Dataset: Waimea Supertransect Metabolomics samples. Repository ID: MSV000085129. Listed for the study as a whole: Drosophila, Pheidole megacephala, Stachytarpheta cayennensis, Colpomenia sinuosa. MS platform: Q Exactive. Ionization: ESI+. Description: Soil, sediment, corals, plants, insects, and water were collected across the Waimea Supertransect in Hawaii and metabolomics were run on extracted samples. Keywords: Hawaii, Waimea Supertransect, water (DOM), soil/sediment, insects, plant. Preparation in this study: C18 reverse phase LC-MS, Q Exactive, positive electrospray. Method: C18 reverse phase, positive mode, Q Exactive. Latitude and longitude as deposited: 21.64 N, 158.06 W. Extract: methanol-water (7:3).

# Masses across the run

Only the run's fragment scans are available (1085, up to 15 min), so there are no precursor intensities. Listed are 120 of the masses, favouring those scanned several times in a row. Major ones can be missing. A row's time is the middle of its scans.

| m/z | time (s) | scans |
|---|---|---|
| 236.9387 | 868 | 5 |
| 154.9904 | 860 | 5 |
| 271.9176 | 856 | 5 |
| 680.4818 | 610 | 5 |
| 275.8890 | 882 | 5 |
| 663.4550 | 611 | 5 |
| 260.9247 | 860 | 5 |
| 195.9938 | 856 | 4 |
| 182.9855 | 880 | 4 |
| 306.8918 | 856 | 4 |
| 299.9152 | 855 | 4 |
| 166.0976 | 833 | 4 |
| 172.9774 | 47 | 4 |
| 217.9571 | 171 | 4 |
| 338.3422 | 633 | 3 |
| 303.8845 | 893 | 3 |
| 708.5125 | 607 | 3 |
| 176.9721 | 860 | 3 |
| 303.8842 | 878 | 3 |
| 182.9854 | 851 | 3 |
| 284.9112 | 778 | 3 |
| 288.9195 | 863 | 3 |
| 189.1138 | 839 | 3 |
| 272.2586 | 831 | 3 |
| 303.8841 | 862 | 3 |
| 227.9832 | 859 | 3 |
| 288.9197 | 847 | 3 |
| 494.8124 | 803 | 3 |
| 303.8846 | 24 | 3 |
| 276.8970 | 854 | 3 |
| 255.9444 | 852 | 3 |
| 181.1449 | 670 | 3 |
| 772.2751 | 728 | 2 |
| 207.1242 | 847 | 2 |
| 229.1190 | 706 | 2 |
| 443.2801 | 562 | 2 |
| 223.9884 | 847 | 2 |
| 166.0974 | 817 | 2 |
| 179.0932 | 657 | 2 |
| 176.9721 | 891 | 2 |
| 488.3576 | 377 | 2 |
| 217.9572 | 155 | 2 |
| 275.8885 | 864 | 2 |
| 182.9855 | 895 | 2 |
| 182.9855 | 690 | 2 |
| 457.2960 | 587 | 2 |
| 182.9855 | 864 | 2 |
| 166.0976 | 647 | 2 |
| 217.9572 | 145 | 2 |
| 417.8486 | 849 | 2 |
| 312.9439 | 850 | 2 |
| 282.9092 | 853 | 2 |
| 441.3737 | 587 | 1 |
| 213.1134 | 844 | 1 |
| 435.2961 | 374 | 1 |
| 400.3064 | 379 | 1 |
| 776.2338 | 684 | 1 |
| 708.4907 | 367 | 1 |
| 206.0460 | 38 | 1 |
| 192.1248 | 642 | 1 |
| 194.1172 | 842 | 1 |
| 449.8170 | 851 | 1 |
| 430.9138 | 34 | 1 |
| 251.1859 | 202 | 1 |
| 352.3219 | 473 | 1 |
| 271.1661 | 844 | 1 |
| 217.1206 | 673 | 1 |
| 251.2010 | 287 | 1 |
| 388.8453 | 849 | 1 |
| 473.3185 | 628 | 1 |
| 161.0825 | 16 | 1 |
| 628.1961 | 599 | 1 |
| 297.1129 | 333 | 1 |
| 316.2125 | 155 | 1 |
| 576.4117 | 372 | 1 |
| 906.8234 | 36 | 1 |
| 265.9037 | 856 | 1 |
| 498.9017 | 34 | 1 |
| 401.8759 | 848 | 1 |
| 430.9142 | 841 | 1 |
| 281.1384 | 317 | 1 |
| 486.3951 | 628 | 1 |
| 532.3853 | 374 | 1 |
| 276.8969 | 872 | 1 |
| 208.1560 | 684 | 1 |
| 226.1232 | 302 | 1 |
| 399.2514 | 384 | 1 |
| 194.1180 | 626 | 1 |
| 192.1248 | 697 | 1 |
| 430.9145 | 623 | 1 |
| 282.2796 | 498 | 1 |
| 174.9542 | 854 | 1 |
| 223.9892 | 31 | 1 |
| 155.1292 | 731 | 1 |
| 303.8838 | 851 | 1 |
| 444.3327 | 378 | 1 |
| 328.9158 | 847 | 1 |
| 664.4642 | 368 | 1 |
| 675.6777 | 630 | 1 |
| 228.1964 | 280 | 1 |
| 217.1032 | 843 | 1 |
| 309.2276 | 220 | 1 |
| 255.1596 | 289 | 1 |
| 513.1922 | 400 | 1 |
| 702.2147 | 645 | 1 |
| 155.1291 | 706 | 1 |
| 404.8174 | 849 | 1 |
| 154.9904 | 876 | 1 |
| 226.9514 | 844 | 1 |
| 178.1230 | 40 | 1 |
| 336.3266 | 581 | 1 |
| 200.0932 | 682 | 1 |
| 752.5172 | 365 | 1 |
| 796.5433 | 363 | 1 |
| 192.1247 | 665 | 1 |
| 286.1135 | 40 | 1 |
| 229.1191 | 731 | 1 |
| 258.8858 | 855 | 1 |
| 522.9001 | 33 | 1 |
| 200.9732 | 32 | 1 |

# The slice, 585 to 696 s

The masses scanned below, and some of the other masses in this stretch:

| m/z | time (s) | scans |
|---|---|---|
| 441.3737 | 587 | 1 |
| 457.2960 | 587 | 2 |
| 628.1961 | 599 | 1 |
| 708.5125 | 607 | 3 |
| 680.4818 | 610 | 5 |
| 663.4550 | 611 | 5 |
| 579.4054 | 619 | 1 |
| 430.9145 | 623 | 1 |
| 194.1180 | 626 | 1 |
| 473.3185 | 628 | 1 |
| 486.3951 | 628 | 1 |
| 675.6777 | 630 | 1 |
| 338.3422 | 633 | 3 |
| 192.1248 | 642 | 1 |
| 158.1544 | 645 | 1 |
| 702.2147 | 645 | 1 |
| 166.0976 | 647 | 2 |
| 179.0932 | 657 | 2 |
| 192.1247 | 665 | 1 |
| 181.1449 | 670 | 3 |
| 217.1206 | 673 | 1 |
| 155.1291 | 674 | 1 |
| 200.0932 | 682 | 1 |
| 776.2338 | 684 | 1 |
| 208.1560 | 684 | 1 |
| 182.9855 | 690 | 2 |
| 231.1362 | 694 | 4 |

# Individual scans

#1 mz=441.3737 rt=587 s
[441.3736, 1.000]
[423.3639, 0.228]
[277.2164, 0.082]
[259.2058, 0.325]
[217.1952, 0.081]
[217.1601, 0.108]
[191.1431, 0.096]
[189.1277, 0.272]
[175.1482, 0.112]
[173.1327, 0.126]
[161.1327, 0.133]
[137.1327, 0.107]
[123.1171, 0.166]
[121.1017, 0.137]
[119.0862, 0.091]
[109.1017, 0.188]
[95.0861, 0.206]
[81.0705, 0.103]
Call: Ion formula C30H49O2+; adduct and structure open.
Peak formulas, by exact mass:
- 81.0705 C6H9+
- 95.0861 C7H11+
- 109.1017 C8H13+
- 119.0862 C9H11+
- 121.1017 C9H13+
- 123.1171 C9H15+
- 137.1327 C10H17+
- 161.1327 C12H17+
- 173.1327 C13H17+
- 175.1482 C13H19+
- 189.1277 C13H17O+
- 191.1431 C13H19O+
- 217.1601 C15H21O+
- 217.1952 C16H25+
- 259.2058 C18H27O+
- 277.2164 C18H29O2+
- 423.3639 C30H47O+ (H2O lost)
- 441.3736 C30H49O2+ precursor

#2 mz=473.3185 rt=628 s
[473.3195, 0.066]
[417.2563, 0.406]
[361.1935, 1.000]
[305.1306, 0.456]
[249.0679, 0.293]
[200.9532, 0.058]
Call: C29H46O3P+; most likely C29H45O3P as [M+H]+. No structure assigned. Class: Benzene and substituted derivatives.
Possible structures for C29H45O3P [M+H]+ (probability):
- CC(C)(C)c1ccc(OP(C)(=O)Oc2ccc(C(C)(C)C)cc2C(C)(C)C)c(C(C)(C)C)c1: 25%
- bis(2,4-ditert-butylphenyl) methyl phosphite, COP(Oc1ccc(C(C)(C)C)cc1C(C)(C)C)Oc1ccc(C(C)(C)C)cc1C(C)(C)C: 14%
- Cc1cc(C(C)(C)C)c(OP(O)Oc2ccc(C(C)(C)C)cc2C(C)(C)C)c(C(C)(C)C)c1: 11%
- not listed: 50%
Peak formulas, by exact mass:
- 249.0679 C13H14O3P+
- 305.1306 C17H22O3P+
- 361.1935 C21H30O3P+
- 417.2563 C25H38O3P+ (C4H8 lost)
- 473.3195 C29H46O3P+ precursor

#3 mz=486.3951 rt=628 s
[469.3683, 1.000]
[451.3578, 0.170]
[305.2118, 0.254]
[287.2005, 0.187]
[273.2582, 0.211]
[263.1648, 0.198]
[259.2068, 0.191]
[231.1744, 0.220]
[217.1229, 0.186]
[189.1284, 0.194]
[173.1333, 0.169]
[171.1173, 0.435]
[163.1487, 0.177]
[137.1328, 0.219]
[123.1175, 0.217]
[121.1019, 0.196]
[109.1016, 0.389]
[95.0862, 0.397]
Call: Best ion formula, uncertain: C31H52NO3+.
Peak formulas, by exact mass:
- 95.0862 C7H11+
- 109.1016 C8H13+
- 121.1019 C9H13+
- 123.1175 C9H15+
- 137.1328 C10H17+
- 163.1487 C12H19+
- 171.1173 C13H15+
- 173.1333 C13H17+
- 189.1284 C13H17O+
- 217.1229 C14H17O2+
- 231.1744 C16H23O+
- 259.2068 C18H27O+
- 263.1648 C16H23O3+
- 273.2582 C20H33+
- 305.2118 C19H29O3+
- 451.3578 C31H47O2+ (H2O + NH3 lost)
- 469.3683 C31H49O3+ (NH3 lost)

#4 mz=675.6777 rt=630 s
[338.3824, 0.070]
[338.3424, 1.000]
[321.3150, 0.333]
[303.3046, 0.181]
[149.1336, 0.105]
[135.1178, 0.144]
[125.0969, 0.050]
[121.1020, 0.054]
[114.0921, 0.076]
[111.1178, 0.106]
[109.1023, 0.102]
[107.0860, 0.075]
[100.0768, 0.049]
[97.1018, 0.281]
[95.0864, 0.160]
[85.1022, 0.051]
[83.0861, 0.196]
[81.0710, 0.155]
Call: Ion formula C44H87N2O2+; adduct and structure open. Class: Fatty Acyls.
Peak formulas, by exact mass:
- 81.0710 C6H9+
- 83.0861 C6H11+
- 85.1022 C6H13+
- 95.0864 C7H11+
- 97.1018 C7H13+
- 100.0768 C5H10NO+
- 107.0860 C8H11+
- 109.1023 C8H13+
- 111.1178 C8H15+
- 114.0921 C6H12NO+
- 121.1020 C9H13+
- 125.0969 C8H13O+
- 135.1178 C10H15+
- 149.1336 C11H17+
- 338.3424 C22H44NO+

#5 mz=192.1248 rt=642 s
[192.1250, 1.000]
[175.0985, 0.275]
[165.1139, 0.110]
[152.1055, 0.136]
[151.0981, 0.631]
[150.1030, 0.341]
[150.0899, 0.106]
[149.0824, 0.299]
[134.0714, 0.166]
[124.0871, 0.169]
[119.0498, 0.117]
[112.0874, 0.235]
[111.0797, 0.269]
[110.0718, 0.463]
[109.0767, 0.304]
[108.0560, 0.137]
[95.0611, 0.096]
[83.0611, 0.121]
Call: Ion formula C9H14N5+; adduct and structure open.
Peak formulas, by exact mass:
- 83.0611 C4H7N2+
- 95.0611 C5H7N2+ (C4H7N3 lost)
- 108.0560 C5H6N3+ (C4H8N2 lost)
- 109.0767 C6H9N2+ (C3H5N3 lost)
- 110.0718 C5H8N3+ (C4H6N2 lost)
- 112.0874 C5H10N3+ (C4H4N2 lost)
- 124.0871 C6H10N3+ (C3H4N2 lost)
- 134.0714 C7H8N3+ (C2H6N2 lost)
- 149.0824 C7H9N4+ (C2H5N lost)
- 150.0899 C7H10N4+•
- 150.1030 C8H12N3+ (CH2N2 lost)
- 151.0981 C7H11N4+ (C2H3N lost)
- 152.1055 C7H12N4+•
- 165.1139 C8H13N4+ (HCN lost)
- 175.0985 C9H11N4+ (NH3 lost)
- 192.1250 C9H14N5+ precursor

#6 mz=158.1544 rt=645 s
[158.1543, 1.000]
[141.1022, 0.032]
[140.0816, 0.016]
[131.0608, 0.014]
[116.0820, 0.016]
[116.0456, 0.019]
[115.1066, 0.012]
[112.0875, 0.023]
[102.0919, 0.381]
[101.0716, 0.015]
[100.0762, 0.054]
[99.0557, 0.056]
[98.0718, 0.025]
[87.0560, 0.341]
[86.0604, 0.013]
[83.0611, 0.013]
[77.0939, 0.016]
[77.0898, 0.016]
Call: C9H20NO+; most likely C9H19NO as [M+H]+. No structure assigned.
Peak formulas, by exact mass:
- 100.0762 C5H10NO+ (C4H10 lost)
- 102.0919 C5H12NO+ (C4H8 lost)
- 158.1543 C9H20NO+ precursor

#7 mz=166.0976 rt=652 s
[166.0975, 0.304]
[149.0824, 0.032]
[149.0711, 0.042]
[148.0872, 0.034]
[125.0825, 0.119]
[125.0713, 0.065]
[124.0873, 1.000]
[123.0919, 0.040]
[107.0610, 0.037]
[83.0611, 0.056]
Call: C8H12N3O+; most likely C8H11N3O as [M+H]+. No structure assigned.
Possible structures for C8H11N3O [M+H]+ (probability):
- N-(2,5-dimethylpyrimidin-4-yl)acetamide, CC(=O)Nc1nc(C)ncc1C (in silico): 9%
- CC(=O)Nc1cnc(C)nc1C (in silico): 4%
- CC(=O)Nc1nc(C)cnc1C (in silico): 4%
- not listed: 83%
Peak formulas, by exact mass:
- 83.0611 C4H7N2+ (C4H5NO lost)
- 123.0919 C7H11N2+ (HNCO lost)
- 124.0873 C6H10N3+ (C2H2O lost)
- 125.0713 C6H9N2O+ (C2H3N lost)
- 149.0711 C8H9N2O+ (NH3 lost)
- 166.0975 C8H12N3O+ precursor

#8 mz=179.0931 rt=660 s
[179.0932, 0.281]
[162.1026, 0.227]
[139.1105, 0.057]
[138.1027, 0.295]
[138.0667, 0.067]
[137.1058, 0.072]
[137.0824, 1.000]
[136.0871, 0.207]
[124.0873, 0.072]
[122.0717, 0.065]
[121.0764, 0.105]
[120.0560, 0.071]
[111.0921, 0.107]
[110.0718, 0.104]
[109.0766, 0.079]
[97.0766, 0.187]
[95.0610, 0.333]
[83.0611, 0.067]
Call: Ion formula C8H11N4O+; adduct and structure open.
Peak formulas, by exact mass:
- 83.0611 C4H7N2+ (C4H4N2O lost)
- 95.0610 C5H7N2+ (C3H4N2O lost)
- 97.0766 C5H9N2+ (C3H2N2O lost)
- 109.0766 C6H9N2+ (C2H2N2O lost)
- 110.0718 C5H8N3+ (C3H3NO lost)
- 111.0921 C6H11N2+ (C2N2O lost)
- 120.0560 C6H6N3+ (C2H5NO lost)
- 121.0764 C7H9N2+ (CH2N2O lost)
- 122.0717 C6H8N3+ (C2H3NO lost)
- 124.0873 C6H10N3+ (C2HNO lost)
- 136.0871 C7H10N3+ (HNCO lost)
- 137.0824 C6H9N4+ (C2H2O lost)
- 138.0667 C6H8N3O+ (C2H3N lost)
- 179.0932 C8H11N4O+ precursor

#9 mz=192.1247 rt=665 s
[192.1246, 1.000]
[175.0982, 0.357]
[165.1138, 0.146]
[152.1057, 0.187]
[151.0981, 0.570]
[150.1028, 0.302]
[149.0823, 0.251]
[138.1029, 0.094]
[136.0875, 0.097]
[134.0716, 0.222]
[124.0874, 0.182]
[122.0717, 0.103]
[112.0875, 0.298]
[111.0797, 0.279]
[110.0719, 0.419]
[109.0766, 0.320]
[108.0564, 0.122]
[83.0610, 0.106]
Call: Ion formula C9H14N5+; adduct and structure open.
Peak formulas, by exact mass:
- 83.0610 C4H7N2+
- 108.0564 C5H6N3+ (C4H8N2 lost)
- 109.0766 C6H9N2+ (C3H5N3 lost)
- 110.0719 C5H8N3+ (C4H6N2 lost)
- 112.0875 C5H10N3+ (C4H4N2 lost)
- 122.0717 C6H8N3+ (C3H6N2 lost)
- 124.0874 C6H10N3+ (C3H4N2 lost)
- 134.0716 C7H8N3+ (C2H6N2 lost)
- 136.0875 C7H10N3+ (C2H4N2 lost)
- 138.1029 C7H12N3+ (C2H2N2 lost)
- 149.0823 C7H9N4+ (C2H5N lost)
- 150.1028 C8H12N3+ (CH2N2 lost)
- 151.0981 C7H11N4+ (C2H3N lost)
- 152.1057 C7H12N4+•
- 165.1138 C8H13N4+ (HCN lost)
- 175.0982 C9H11N4+ (NH3 lost)
- 192.1246 C9H14N5+ precursor

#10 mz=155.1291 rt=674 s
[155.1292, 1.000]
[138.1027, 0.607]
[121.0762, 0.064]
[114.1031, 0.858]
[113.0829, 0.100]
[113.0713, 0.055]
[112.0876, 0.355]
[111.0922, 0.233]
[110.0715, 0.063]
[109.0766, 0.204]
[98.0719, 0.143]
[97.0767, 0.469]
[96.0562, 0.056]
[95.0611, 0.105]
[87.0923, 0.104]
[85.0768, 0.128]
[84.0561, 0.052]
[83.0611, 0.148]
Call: Ion formula C7H15N4+; adduct and structure open.
Peak formulas, by exact mass:
- 83.0611 C4H7N2+ (C3H8N2 lost)
- 84.0561 C3H6N3+ (C4H9N lost)
- 85.0768 C4H9N2+ (C3H6N2 lost)
- 87.0923 C4H11N2+ (C3H4N2 lost)
- 95.0611 C5H7N2+ (C2H8N2 lost)
- 96.0562 C4H6N3+ (C3H9N lost)
- 97.0767 C5H9N2+ (C2H6N2 lost)
- 98.0719 C4H8N3+ (C3H7N lost)
- 109.0766 C6H9N2+ (CH6N2 lost)
- 110.0715 C5H8N3+ (C2H7N lost)
- 111.0922 C6H11N2+ (CH4N2 lost)
- 112.0876 C5H10N3+ (C2H5N lost)
- 113.0829 C4H9N4+ (C3H6 lost)
- 114.1031 C5H12N3+ (C2H3N lost)
- 138.1027 C7H12N3+ (NH3 lost)
- 155.1292 C7H15N4+ precursor

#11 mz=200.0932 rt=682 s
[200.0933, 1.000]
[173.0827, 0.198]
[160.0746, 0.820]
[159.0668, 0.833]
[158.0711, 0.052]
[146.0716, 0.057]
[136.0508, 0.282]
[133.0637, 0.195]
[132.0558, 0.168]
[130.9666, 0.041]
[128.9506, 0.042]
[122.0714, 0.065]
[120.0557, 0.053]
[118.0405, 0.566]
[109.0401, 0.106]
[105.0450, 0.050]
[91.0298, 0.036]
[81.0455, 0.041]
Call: Ion formula C10H10N5+; adduct and structure open.
Peak formulas, by exact mass:
- 81.0455 C4H5N2+
- 91.0298 C5H3N2+
- 105.0450 C6H5N2+ (C4H5N3 lost)
- 118.0405 C6H4N3+ (C4H6N2 lost)
- 120.0557 C6H6N3+ (C4H4N2 lost)
- 122.0714 C6H8N3+ (C4H2N2 lost)
- 132.0558 C7H6N3+ (C3H4N2 lost)
- 133.0637 C7H7N3+•
- 146.0716 C8H8N3+ (C2H2N2 lost)
- 158.0711 C9H8N3+ (CH2N2 lost)
- 159.0668 C8H7N4+ (C2H3N lost)
- 160.0746 C8H8N4+•
- 173.0827 C9H9N4+ (HCN lost)
- 200.0933 C10H10N5+ precursor

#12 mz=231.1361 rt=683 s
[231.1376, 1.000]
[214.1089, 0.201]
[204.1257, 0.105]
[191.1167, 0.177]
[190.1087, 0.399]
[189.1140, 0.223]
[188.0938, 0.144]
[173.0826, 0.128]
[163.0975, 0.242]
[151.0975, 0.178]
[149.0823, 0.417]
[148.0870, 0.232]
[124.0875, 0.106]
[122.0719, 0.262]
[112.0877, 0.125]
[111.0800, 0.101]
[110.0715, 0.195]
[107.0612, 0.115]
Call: Ion formula C11H15N6+; adduct and structure open. This ion alone may not settle the call.
Peak formulas, by exact mass:
- 107.0612 C6H7N2+
- 110.0715 C5H8N3+
- 112.0877 C5H10N3+
- 122.0719 C6H8N3+
- 124.0875 C6H10N3+
- 148.0870 C8H10N3+ (C3H5N3 lost)
- 149.0823 C7H9N4+ (C4H6N2 lost)
- 151.0975 C7H11N4+ (C4H4N2 lost)
- 163.0975 C8H11N4+ (C3H4N2 lost)
- 173.0826 C9H9N4+ (C2H6N2 lost)
- 188.0938 C9H10N5+ (C2H5N lost)
- 189.1140 C10H13N4+ (CH2N2 lost)
- 190.1087 C9H12N5+ (C2H3N lost)
- 191.1167 C9H13N5+•
- 204.1257 C10H14N5+ (HCN lost)
- 214.1089 C11H12N5+ (NH3 lost)
- 231.1376 C11H15N6+ precursor

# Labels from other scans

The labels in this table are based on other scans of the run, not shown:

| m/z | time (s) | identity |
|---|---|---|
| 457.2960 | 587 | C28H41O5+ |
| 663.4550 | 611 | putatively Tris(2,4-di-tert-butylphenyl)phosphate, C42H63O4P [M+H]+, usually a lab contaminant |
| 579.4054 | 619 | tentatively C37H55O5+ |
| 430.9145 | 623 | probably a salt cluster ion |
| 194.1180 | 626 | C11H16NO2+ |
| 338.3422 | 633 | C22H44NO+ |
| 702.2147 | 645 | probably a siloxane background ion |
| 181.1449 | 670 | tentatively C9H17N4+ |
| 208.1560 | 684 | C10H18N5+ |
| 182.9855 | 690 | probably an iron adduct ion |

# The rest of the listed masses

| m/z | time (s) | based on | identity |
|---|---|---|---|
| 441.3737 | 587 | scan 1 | C30H49O2+ |
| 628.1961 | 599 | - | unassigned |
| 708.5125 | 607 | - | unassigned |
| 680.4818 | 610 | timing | probably [M+NH4]+ of the molecule that gives 663.4550 (putatively Tris(2,4-di-tert-butylphenyl)phosphate), usually a lab contaminant |
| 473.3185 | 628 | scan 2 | probably C29H45O3P [M+H]+ |
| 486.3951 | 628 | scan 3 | tentatively C31H52NO3+ |
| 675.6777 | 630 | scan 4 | C44H87N2O2+ |
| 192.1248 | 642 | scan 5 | C9H14N5+ |
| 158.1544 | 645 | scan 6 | probably C9H19NO [M+H]+ |
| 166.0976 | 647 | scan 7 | probably C8H11N3O [M+H]+ |
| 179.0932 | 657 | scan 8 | C8H11N4O+ |
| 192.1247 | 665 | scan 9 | C9H14N5+ |
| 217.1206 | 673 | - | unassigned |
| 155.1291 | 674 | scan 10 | C7H15N4+ |
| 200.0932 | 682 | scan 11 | C10H10N5+ |
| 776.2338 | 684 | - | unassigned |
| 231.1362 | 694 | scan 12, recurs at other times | probably C11H15N6+ (perhaps background, or a peak's tail) |

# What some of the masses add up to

- At 611 s, 2 masses probably come from one molecule, putatively Tris(2,4-di-tert-butylphenyl)phosphate (C42H63O4P), usually a lab contaminant: 663.4550 [M+H]+ and 680.4818 [M+NH4]+.